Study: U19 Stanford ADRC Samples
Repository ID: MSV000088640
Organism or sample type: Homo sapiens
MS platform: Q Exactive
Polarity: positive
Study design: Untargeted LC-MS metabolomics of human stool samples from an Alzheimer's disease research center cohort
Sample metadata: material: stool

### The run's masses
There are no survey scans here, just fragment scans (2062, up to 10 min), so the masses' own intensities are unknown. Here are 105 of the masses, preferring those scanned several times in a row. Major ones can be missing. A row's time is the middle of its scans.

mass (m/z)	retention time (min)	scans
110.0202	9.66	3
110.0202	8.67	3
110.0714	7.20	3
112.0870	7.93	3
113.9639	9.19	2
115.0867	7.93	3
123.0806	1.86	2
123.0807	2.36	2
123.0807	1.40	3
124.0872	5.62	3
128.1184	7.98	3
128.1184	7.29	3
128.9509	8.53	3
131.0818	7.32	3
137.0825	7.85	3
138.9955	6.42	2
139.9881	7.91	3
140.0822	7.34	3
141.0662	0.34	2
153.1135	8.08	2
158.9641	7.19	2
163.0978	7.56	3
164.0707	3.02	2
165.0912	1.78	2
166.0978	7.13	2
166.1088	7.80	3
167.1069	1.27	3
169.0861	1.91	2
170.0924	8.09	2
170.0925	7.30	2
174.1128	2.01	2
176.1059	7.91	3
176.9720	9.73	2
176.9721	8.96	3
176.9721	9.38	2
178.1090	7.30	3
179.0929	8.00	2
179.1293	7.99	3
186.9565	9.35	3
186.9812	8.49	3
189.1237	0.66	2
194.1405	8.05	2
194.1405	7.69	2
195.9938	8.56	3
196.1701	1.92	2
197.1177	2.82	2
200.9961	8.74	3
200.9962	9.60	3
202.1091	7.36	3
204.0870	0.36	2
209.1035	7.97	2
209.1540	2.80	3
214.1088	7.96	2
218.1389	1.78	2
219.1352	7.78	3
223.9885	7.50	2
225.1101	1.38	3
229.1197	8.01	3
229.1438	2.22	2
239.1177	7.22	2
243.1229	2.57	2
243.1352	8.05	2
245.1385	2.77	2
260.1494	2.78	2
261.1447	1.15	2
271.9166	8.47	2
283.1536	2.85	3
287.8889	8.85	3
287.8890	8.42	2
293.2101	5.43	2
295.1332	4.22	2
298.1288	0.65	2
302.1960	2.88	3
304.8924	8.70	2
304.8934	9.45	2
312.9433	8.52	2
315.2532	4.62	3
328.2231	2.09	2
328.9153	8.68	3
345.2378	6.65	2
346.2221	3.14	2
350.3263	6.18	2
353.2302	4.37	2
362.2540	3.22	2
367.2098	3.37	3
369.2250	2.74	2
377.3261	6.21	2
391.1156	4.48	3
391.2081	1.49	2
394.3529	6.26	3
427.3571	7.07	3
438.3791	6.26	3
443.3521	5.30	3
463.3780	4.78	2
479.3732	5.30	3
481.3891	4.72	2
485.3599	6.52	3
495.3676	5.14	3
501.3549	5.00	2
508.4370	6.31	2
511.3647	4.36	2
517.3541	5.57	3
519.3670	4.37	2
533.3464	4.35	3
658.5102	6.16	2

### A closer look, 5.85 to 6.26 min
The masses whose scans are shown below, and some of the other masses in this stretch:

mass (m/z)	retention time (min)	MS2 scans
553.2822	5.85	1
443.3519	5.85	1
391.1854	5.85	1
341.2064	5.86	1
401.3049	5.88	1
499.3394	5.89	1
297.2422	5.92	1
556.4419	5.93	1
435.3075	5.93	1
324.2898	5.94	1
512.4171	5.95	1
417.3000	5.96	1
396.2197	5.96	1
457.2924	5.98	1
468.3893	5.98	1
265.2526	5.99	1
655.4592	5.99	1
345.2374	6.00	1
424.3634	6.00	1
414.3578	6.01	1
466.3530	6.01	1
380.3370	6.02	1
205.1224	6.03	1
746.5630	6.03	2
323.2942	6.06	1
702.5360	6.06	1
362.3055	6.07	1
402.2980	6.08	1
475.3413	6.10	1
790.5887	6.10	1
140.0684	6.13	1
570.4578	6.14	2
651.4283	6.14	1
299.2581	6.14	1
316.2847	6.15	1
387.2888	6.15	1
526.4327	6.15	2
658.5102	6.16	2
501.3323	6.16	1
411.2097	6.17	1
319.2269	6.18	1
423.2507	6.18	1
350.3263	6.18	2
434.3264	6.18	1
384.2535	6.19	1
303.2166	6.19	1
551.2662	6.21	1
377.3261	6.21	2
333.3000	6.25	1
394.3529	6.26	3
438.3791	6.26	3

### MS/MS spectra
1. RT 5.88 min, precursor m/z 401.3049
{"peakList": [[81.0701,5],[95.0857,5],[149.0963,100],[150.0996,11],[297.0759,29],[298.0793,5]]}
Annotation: Likely formula C26H40O3 ([M+H]+, ion C26H41O3+).
Structure candidates for C26H40O3 [M+H]+, most likely first:
  CC(=CCCC1(C)CCc2c(C)cc(C)c(C)c2O1)CCCC(C)CCC(=O)O (in silico) (10%)
  not listed (90%)
Peaks:
  81.0701 C6H9+
  95.0857 C7H11+
  149.0963 C10H13O+

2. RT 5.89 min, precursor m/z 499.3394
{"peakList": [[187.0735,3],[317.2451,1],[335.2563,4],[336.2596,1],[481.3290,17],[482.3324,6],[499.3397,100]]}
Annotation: Likely formula C29H48O5 ([M+Na]+, ion C29H48NaO5+).
Structure candidates for C29H48O5 [M+Na]+, most likely first:
  CC1=C(C)C(=O)C(CCC(C)(O)CCCC(C)CCCC(C)CCCC(C)C(=O)O)=C(C)C1=O (21%)
  Cc1c(C)c2c(c(C)c1O)CCC(C)(CCCC(C)CCCC(C)(O)CCCC(C)C(=O)O)O2 (in silico) (9%)
  not listed (70%)
Peaks:
  187.0735 C10H12NaO2+
  317.2451 C19H34NaO2+
  335.2563 C19H36NaO3+
  481.3290 C29H46NaO4+ (H2O lost)
  499.3397 C29H48NaO5+ precursor

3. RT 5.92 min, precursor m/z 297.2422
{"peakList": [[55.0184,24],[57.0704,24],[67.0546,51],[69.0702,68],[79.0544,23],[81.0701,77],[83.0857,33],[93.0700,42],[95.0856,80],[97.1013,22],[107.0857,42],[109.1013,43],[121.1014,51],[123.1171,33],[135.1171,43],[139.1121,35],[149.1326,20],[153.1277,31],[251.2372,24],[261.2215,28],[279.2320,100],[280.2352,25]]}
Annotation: Composition C18H33O3+; not identified further. Class: Fatty Acyls.
Peaks:
  55.0184 C3H3O+
  57.0704 C4H9+
  67.0546 C5H7+
  69.0702 C5H9+
  79.0544 C6H7+
  81.0701 C6H9+
  83.0857 C6H11+
  93.0700 C7H9+
  95.0856 C7H11+
  97.1013 C7H13+
  107.0857 C8H11+
  109.1013 C8H13+
  121.1014 C9H13+
  123.1171 C9H15+
  135.1171 C10H15+
  139.1121 C9H15O+
  149.1326 C11H17+
  153.1277 C10H17O+
  251.2372 C17H31O+ (CH2O2 lost)
  261.2215 C18H29O+ (2 H2O lost)
  279.2320 C18H31O2+ (H2O lost)

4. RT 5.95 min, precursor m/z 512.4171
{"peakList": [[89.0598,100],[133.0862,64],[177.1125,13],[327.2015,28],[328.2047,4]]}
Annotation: Likely formula C26H54O8 ([M+NH4]+, ion C26H58NO8+). Class: Organooxygen compounds.
Peaks:
  89.0598 C4H9O2+
  133.0862 C6H13O3+
  177.1125 C8H17O4+
  327.2015 C14H31O8+

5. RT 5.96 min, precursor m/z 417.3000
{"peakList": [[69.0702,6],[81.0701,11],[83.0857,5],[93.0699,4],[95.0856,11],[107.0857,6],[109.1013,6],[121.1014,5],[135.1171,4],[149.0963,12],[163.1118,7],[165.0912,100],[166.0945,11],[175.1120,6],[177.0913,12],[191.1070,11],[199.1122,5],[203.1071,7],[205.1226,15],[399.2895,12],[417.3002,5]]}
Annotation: Composition C26H41O4+; not identified further.
Peaks:
  69.0702 C5H9+
  81.0701 C6H9+
  83.0857 C6H11+
  93.0699 C7H9+
  95.0856 C7H11+
  107.0857 C8H11+
  109.1013 C8H13+
  121.1014 C9H13+
  135.1171 C10H15+
  149.0963 C10H13O+
  163.1118 C11H15O+
  165.0912 C10H13O2+
  175.1120 C12H15O+
  177.0913 C11H13O2+
  191.1070 C12H15O2+
  199.1122 C14H15O+
  203.1071 C13H15O2+
  205.1226 C13H17O2+
  399.2895 C26H39O3+ (H2O lost)
  417.3002 C26H41O4+ precursor

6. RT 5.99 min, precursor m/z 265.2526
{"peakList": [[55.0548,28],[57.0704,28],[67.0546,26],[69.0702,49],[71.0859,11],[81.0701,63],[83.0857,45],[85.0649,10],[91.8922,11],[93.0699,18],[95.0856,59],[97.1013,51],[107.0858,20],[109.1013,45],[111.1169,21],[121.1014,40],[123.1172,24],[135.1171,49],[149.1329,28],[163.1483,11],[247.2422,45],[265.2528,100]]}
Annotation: Composition C18H33O+; not identified further.
Peaks:
  55.0548 C4H7+
  57.0704 C4H9+
  67.0546 C5H7+
  69.0702 C5H9+
  71.0859 C5H11+
  81.0701 C6H9+
  83.0857 C6H11+
  85.0649 C5H9O+
  93.0699 C7H9+
  95.0856 C7H11+
  97.1013 C7H13+
  107.0858 C8H11+
  109.1013 C8H13+
  111.1169 C8H15+
  121.1014 C9H13+
  123.1172 C9H15+
  135.1171 C10H15+
  149.1329 C11H17+
  163.1483 C12H19+
  247.2422 C18H31+ (H2O lost)
  265.2528 C18H33O+ precursor

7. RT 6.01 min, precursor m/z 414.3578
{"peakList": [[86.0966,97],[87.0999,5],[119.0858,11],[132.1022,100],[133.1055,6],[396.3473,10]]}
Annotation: Composition C24H48NO4+; not identified further.
Peaks:
  86.0966 C5H12N+
  119.0858 C9H11+
  132.1022 C6H14NO2+
  396.3473 C24H46NO3+ (H2O lost)

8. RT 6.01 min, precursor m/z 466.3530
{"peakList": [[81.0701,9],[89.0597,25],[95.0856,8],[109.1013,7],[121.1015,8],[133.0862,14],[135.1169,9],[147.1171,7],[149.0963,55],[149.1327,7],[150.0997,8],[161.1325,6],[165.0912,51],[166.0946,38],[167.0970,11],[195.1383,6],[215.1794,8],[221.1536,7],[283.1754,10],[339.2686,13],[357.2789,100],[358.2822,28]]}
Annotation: Likely formula C27H44O5 ([M+NH4]+, ion C27H48NO5+).
Peaks:
  81.0701 C6H9+
  95.0856 C7H11+
  109.1013 C8H13+
  121.1015 C9H13+
  135.1169 C10H15+
  147.1171 C11H15+
  149.0963 C10H13O+
  149.1327 C11H17+
  161.1325 C12H17+
  165.0912 C10H13O2+
  195.1383 C12H19O2+
  215.1794 C16H23+
  221.1536 C14H21O2+
  339.2686 C24H35O+
  357.2789 C24H37O2+

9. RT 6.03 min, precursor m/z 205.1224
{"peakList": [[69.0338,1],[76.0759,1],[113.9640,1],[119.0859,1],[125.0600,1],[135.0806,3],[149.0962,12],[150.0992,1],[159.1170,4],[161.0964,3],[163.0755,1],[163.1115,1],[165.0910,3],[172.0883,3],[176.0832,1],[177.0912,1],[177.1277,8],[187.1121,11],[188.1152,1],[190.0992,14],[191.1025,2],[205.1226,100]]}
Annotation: Composition C13H17O2+; not identified further.
Peaks:
  69.0338 C4H5O+
  119.0859 C9H11+ (C4H6O2 lost)
  125.0600 C7H9O2+ (C6H8 lost)
  135.0806 C9H11O+ (C4H6O lost)
  149.0962 C10H13O+ (C3H4O lost)
  159.1170 C12H15+ (CH2O2 lost)
  161.0964 C11H13O+ (C2H4O lost)
  163.0755 C10H11O2+ (C3H6 lost)
  163.1115 C11H15O+ (C2H2O lost)
  165.0910 C10H13O2+ (C3H4 lost)
  172.0883 C12H12O+•
  177.0912 C11H13O2+ (C2H4 lost)
  177.1277 C12H17O+ (CO lost)
  187.1121 C13H15O+ (H2O lost)
  190.0992 C12H14O2+•
  205.1226 C13H17O2+ precursor

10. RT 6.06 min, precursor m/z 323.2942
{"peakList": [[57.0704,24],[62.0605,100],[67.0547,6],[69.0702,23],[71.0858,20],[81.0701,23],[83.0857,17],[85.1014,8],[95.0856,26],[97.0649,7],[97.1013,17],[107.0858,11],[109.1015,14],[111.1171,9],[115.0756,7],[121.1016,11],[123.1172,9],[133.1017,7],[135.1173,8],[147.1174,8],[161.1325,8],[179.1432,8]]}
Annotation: Composition C21H39O2+; not identified further. Class: Fatty Acyls.
Peaks:
  57.0704 C4H9+
  67.0547 C5H7+
  69.0702 C5H9+
  71.0858 C5H11+
  81.0701 C6H9+
  83.0857 C6H11+
  85.1014 C6H13+
  95.0856 C7H11+
  97.0649 C6H9O+
  97.1013 C7H13+
  107.0858 C8H11+
  109.1015 C8H13+
  111.1171 C8H15+
  115.0756 C6H11O2+
  121.1016 C9H13+
  123.1172 C9H15+
  133.1017 C10H13+
  135.1173 C10H15+
  147.1174 C11H15+
  161.1325 C12H17+
  179.1432 C12H19O+

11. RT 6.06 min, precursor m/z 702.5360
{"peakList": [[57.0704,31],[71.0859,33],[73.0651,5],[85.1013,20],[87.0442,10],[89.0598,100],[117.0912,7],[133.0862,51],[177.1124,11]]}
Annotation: Likely formula C35H72O12 ([M+NH4]+, ion C35H76NO12+). Class: Organooxygen compounds.
Peaks:
  57.0704 C4H9+
  71.0859 C5H11+
  73.0651 C4H9O+
  85.1013 C6H13+
  87.0442 C4H7O2+
  89.0598 C4H9O2+
  117.0912 C6H13O2+
  133.0862 C6H13O3+
  177.1124 C8H17O4+

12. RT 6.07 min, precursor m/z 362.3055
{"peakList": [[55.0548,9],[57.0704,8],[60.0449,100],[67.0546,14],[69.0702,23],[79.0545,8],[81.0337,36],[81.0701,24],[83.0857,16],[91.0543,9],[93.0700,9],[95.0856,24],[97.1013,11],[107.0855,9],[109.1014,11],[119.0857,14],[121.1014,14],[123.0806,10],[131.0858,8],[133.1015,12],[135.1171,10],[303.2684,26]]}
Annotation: Composition C23H40NO2+; not identified further.
Peaks:
  55.0548 C4H7+
  57.0704 C4H9+
  60.0449 C2H6NO+
  67.0546 C5H7+
  69.0702 C5H9+
  79.0545 C6H7+
  81.0337 C5H5O+
  81.0701 C6H9+
  83.0857 C6H11+
  91.0543 C7H7+
  93.0700 C7H9+
  95.0856 C7H11+
  97.1013 C7H13+
  107.0855 C8H11+
  109.1014 C8H13+
  119.0857 C9H11+
  121.1014 C9H13+
  123.0806 C8H11O+
  131.0858 C10H11+
  133.1015 C10H13+
  135.1171 C10H15+
  303.2684 C21H35O+ (C2H5NO lost)

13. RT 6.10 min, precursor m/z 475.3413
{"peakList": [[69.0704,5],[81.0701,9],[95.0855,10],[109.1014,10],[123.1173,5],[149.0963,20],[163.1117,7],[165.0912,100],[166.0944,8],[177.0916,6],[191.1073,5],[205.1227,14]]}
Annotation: Composition C29H47O5+; not identified further. Class: Prenol lipids.
Peaks:
  69.0704 C5H9+
  81.0701 C6H9+
  95.0855 C7H11+
  109.1014 C8H13+
  123.1173 C9H15+
  149.0963 C10H13O+
  163.1117 C11H15O+
  165.0912 C10H13O2+
  177.0916 C11H13O2+
  191.1073 C12H15O2+
  205.1227 C13H17O2+

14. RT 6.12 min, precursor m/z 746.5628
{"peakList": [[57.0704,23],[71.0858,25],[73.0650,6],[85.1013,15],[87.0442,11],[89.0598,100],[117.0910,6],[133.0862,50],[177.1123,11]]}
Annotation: Likely formula C37H76O13 ([M+NH4]+, ion C37H80NO13+).
Peaks:
  57.0704 C4H9+
  71.0858 C5H11+
  73.0650 C4H9O+
  85.1013 C6H13+
  87.0442 C4H7O2+
  89.0598 C4H9O2+
  117.0910 C6H13O2+
  133.0862 C6H13O3+
  177.1123 C8H17O4+

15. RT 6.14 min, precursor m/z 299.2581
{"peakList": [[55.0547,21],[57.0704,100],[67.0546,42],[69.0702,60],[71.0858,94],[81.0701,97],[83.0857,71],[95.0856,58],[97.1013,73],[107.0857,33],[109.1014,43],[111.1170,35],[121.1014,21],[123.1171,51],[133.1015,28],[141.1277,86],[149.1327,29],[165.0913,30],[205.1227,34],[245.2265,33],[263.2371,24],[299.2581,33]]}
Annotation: Composition C18H35O3+; not identified further. Class: Fatty Acyls.
Peaks:
  55.0547 C4H7+
  57.0704 C4H9+
  67.0546 C5H7+
  69.0702 C5H9+
  71.0858 C5H11+
  81.0701 C6H9+
  83.0857 C6H11+
  95.0856 C7H11+
  97.1013 C7H13+
  107.0857 C8H11+
  109.1014 C8H13+
  111.1170 C8H15+
  121.1014 C9H13+
  123.1171 C9H15+
  133.1015 C10H13+
  141.1277 C9H17O+
  149.1327 C11H17+
  245.2265 C18H29+ (3 H2O lost)
  263.2371 C18H31O+ (2 H2O lost)
  299.2581 C18H35O3+ precursor

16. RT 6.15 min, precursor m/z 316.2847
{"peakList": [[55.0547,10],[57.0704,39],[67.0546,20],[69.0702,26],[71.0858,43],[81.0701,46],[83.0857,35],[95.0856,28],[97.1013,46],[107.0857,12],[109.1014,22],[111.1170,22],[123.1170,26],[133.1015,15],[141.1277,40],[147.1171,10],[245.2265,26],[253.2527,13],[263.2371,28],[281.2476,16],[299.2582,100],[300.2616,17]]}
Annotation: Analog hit: Neodihydroprotolichesterinic acid | CC1C(=O)OC(CCCCCCCCCC(C)(C)C)C1C(=O)O | [M+NH4]+ | delta -27.9949 | -CO. Ion C18H38NO3+, neutral C18H34O3. The formula is firmer than the structure.
Peaks:
  55.0547 C4H7+
  57.0704 C4H9+
  67.0546 C5H7+
  69.0702 C5H9+
  71.0858 C5H11+
  81.0701 C6H9+
  83.0857 C6H11+
  95.0856 C7H11+
  97.1013 C7H13+
  107.0857 C8H11+
  109.1014 C8H13+
  111.1170 C8H15+
  123.1170 C9H15+
  133.1015 C10H13+
  147.1171 C11H15+
  245.2265 C18H29+
  253.2527 C17H33O+ (CH5NO2 lost)
  263.2371 C18H31O+ (2 H2O + NH3 lost)
  281.2476 C18H33O2+ (H2O + NH3 lost)
  299.2582 C18H35O3+ (NH3 lost)

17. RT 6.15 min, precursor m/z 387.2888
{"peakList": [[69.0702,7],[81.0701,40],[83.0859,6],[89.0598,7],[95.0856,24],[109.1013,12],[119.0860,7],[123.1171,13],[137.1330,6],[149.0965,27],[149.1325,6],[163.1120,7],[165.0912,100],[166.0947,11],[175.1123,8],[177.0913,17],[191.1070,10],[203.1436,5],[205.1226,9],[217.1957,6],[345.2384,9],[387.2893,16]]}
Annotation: Composition C25H39O3+; not identified further.
Peaks:
  69.0702 C5H9+
  81.0701 C6H9+
  83.0859 C6H11+
  95.0856 C7H11+
  109.1013 C8H13+
  119.0860 C9H11+
  123.1171 C9H15+
  137.1330 C10H17+
  149.0965 C10H13O+
  149.1325 C11H17+
  163.1120 C11H15O+
  165.0912 C10H13O2+
  175.1123 C12H15O+
  177.0913 C11H13O2+
  191.1070 C12H15O2+
  203.1436 C14H19O+
  205.1226 C13H17O2+
  217.1957 C16H25+
  387.2893 C25H39O3+ precursor

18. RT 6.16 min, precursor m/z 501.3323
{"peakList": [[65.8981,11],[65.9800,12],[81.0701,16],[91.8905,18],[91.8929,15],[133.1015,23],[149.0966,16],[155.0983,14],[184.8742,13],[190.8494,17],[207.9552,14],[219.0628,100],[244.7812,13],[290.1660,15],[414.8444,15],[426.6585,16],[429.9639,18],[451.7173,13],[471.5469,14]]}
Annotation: Tentative composition C29H45N2O5+. This scan alone may not settle the call.

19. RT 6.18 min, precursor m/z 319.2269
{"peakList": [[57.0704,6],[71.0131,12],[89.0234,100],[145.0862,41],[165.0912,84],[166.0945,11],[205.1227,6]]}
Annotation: Composition C20H31O3+; not identified further.
Peaks:
  57.0704 C4H9+
  71.0131 C3H3O2+
  89.0234 C3H5O3+
  145.0862 C7H13O3+
  165.0912 C10H13O2+
  205.1227 C13H17O2+

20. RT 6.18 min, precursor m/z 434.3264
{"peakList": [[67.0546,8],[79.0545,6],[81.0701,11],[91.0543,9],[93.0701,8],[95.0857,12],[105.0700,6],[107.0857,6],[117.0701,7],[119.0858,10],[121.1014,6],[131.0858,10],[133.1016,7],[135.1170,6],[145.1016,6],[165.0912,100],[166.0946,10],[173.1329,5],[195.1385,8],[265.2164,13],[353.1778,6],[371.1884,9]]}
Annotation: Likely formula C26H40O4 ([M+NH4]+, ion C26H44NO4+).
Structure candidates for C26H40O4 [M+NH4]+, most likely first:
  CC(=CCCC1(C)CCc2c(C)c(O)c(C)c(C)c2O1)CCCC(C)CCC(=O)O (in silico) (5%)
  CC(=CCCCCC(C)C(=O)O)CCCC1(C)CCc2c(C)c(O)c(C)c(C)c2O1 (5%)
  not listed (90%)
Peaks:
  67.0546 C5H7+
  79.0545 C6H7+
  81.0701 C6H9+
  91.0543 C7H7+
  93.0701 C7H9+
  95.0857 C7H11+
  105.0700 C8H9+
  107.0857 C8H11+
  117.0701 C9H9+
  119.0858 C9H11+
  121.1014 C9H13+
  131.0858 C10H11+
  133.1016 C10H13+
  135.1170 C10H15+
  145.1016 C11H13+
  165.0912 C10H13O2+
  173.1329 C13H17+
  195.1385 C12H19O2+
  265.2164 C17H29O2+

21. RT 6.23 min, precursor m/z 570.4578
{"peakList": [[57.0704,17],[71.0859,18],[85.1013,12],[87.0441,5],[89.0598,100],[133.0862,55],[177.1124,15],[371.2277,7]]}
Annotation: Likely formula C29H60O9 ([M+NH4]+, ion C29H64NO9+).
Structure candidates for C29H60O9 [M+NH4]+, most likely first:
  CCCCCCCCCCCC(C)OCCOCCOCCOCCOCCOCCOCCOCCO (26%)
  CCCCCCCCCCCCCOCCOCCOCCOCCOCCOCCOCCOCCO (14%)
  CCCCCCCCCCC(CC)OCCOCCOCCOCCOCCOCCOCCOCCO (in silico) (4%)
  CCCCCCC(CCCCCC)OCCOCCOCCOCCOCCOCCOCCOCCO (in silico) (3%)
  not listed (53%)
Peaks:
  57.0704 C4H9+
  71.0859 C5H11+
  85.1013 C6H13+
  87.0441 C4H7O2+
  89.0598 C4H9O2+
  133.0862 C6H13O3+
  177.1124 C8H17O4+
  371.2277 C16H35O9+

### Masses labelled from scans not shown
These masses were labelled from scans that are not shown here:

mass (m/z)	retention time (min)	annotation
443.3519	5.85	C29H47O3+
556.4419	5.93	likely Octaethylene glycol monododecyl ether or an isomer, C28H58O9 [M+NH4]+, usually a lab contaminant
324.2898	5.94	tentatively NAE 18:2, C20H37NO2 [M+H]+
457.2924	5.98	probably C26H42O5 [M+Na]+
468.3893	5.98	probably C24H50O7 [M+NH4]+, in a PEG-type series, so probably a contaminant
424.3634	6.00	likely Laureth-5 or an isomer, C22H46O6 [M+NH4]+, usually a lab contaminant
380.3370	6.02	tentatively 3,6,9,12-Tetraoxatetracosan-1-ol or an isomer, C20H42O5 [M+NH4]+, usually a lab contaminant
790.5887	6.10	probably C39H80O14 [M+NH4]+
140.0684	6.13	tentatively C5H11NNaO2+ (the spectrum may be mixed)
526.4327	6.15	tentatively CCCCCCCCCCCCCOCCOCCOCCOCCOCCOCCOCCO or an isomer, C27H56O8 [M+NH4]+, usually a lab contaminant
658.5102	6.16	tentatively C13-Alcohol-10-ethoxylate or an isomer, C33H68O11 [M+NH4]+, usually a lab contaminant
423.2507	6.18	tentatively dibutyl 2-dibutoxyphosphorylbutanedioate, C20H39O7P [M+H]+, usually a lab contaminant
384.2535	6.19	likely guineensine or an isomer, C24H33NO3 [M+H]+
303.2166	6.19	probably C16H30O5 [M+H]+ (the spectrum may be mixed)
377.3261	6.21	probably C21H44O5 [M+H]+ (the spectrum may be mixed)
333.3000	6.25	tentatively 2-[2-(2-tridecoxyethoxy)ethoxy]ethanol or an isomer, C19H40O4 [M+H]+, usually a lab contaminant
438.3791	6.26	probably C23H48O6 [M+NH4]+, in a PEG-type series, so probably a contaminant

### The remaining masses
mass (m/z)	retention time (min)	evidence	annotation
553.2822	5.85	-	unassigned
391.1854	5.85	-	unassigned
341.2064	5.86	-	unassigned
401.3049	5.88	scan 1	probably C26H40O3 [M+H]+
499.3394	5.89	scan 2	probably C29H48O5 [M+Na]+
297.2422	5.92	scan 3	C18H33O3+
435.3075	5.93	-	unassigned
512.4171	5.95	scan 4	probably C26H54O8 [M+NH4]+, in a PEG-type series, so probably a contaminant
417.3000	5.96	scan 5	C26H41O4+
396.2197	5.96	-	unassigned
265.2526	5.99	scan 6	C18H33O+
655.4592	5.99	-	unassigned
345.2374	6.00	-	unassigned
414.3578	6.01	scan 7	C24H48NO4+
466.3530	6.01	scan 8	probably C27H44O5 [M+NH4]+
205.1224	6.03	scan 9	C13H17O2+
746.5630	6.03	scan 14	probably C37H76O13 [M+NH4]+
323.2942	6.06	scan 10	C21H39O2+
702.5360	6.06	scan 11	probably C35H72O12 [M+NH4]+
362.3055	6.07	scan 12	C23H40NO2+
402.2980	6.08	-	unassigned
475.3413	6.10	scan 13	C29H47O5+
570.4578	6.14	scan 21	probably C29H60O9 [M+NH4]+, in a PEG-type series, so probably a contaminant
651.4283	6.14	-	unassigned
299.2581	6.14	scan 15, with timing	probably [M+H]+ of the molecule that gives 316.2847 (C18H34O3)
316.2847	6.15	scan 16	probably C18H34O3 [M+NH4]+
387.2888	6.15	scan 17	C25H39O3+
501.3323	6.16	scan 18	tentatively C29H45N2O5+
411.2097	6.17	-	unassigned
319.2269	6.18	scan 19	C20H31O3+
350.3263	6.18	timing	probably [M+NH4]+ of the molecule that gives 333.3000 (tentatively 2-[2-(2-tridecoxyethoxy)ethoxy]ethanol or an isomer), usually a lab contaminant
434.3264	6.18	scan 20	probably C26H40O4 [M+NH4]+
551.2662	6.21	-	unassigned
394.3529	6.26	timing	probably [M+NH4]+ of the molecule that gives 377.3261 (C21H44O5)

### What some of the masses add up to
- At 6.15 min, 2 masses probably come from one molecule, C18H34O3: 316.2847 [M+NH4]+ and 299.2581 [M+H]+.
- At 6.21 min, 2 masses probably come from one molecule, C21H44O5: 377.3261 [M+H]+ and 394.3529 [M+NH4]+.
- At 6.25 min, 2 masses probably come from one molecule, tentatively 2-[2-(2-tridecoxyethoxy)ethoxy]ethanol or an isomer (C19H40O4), usually a lab contaminant: 333.3000 [M+H]+ and 350.3263 [M+NH4]+.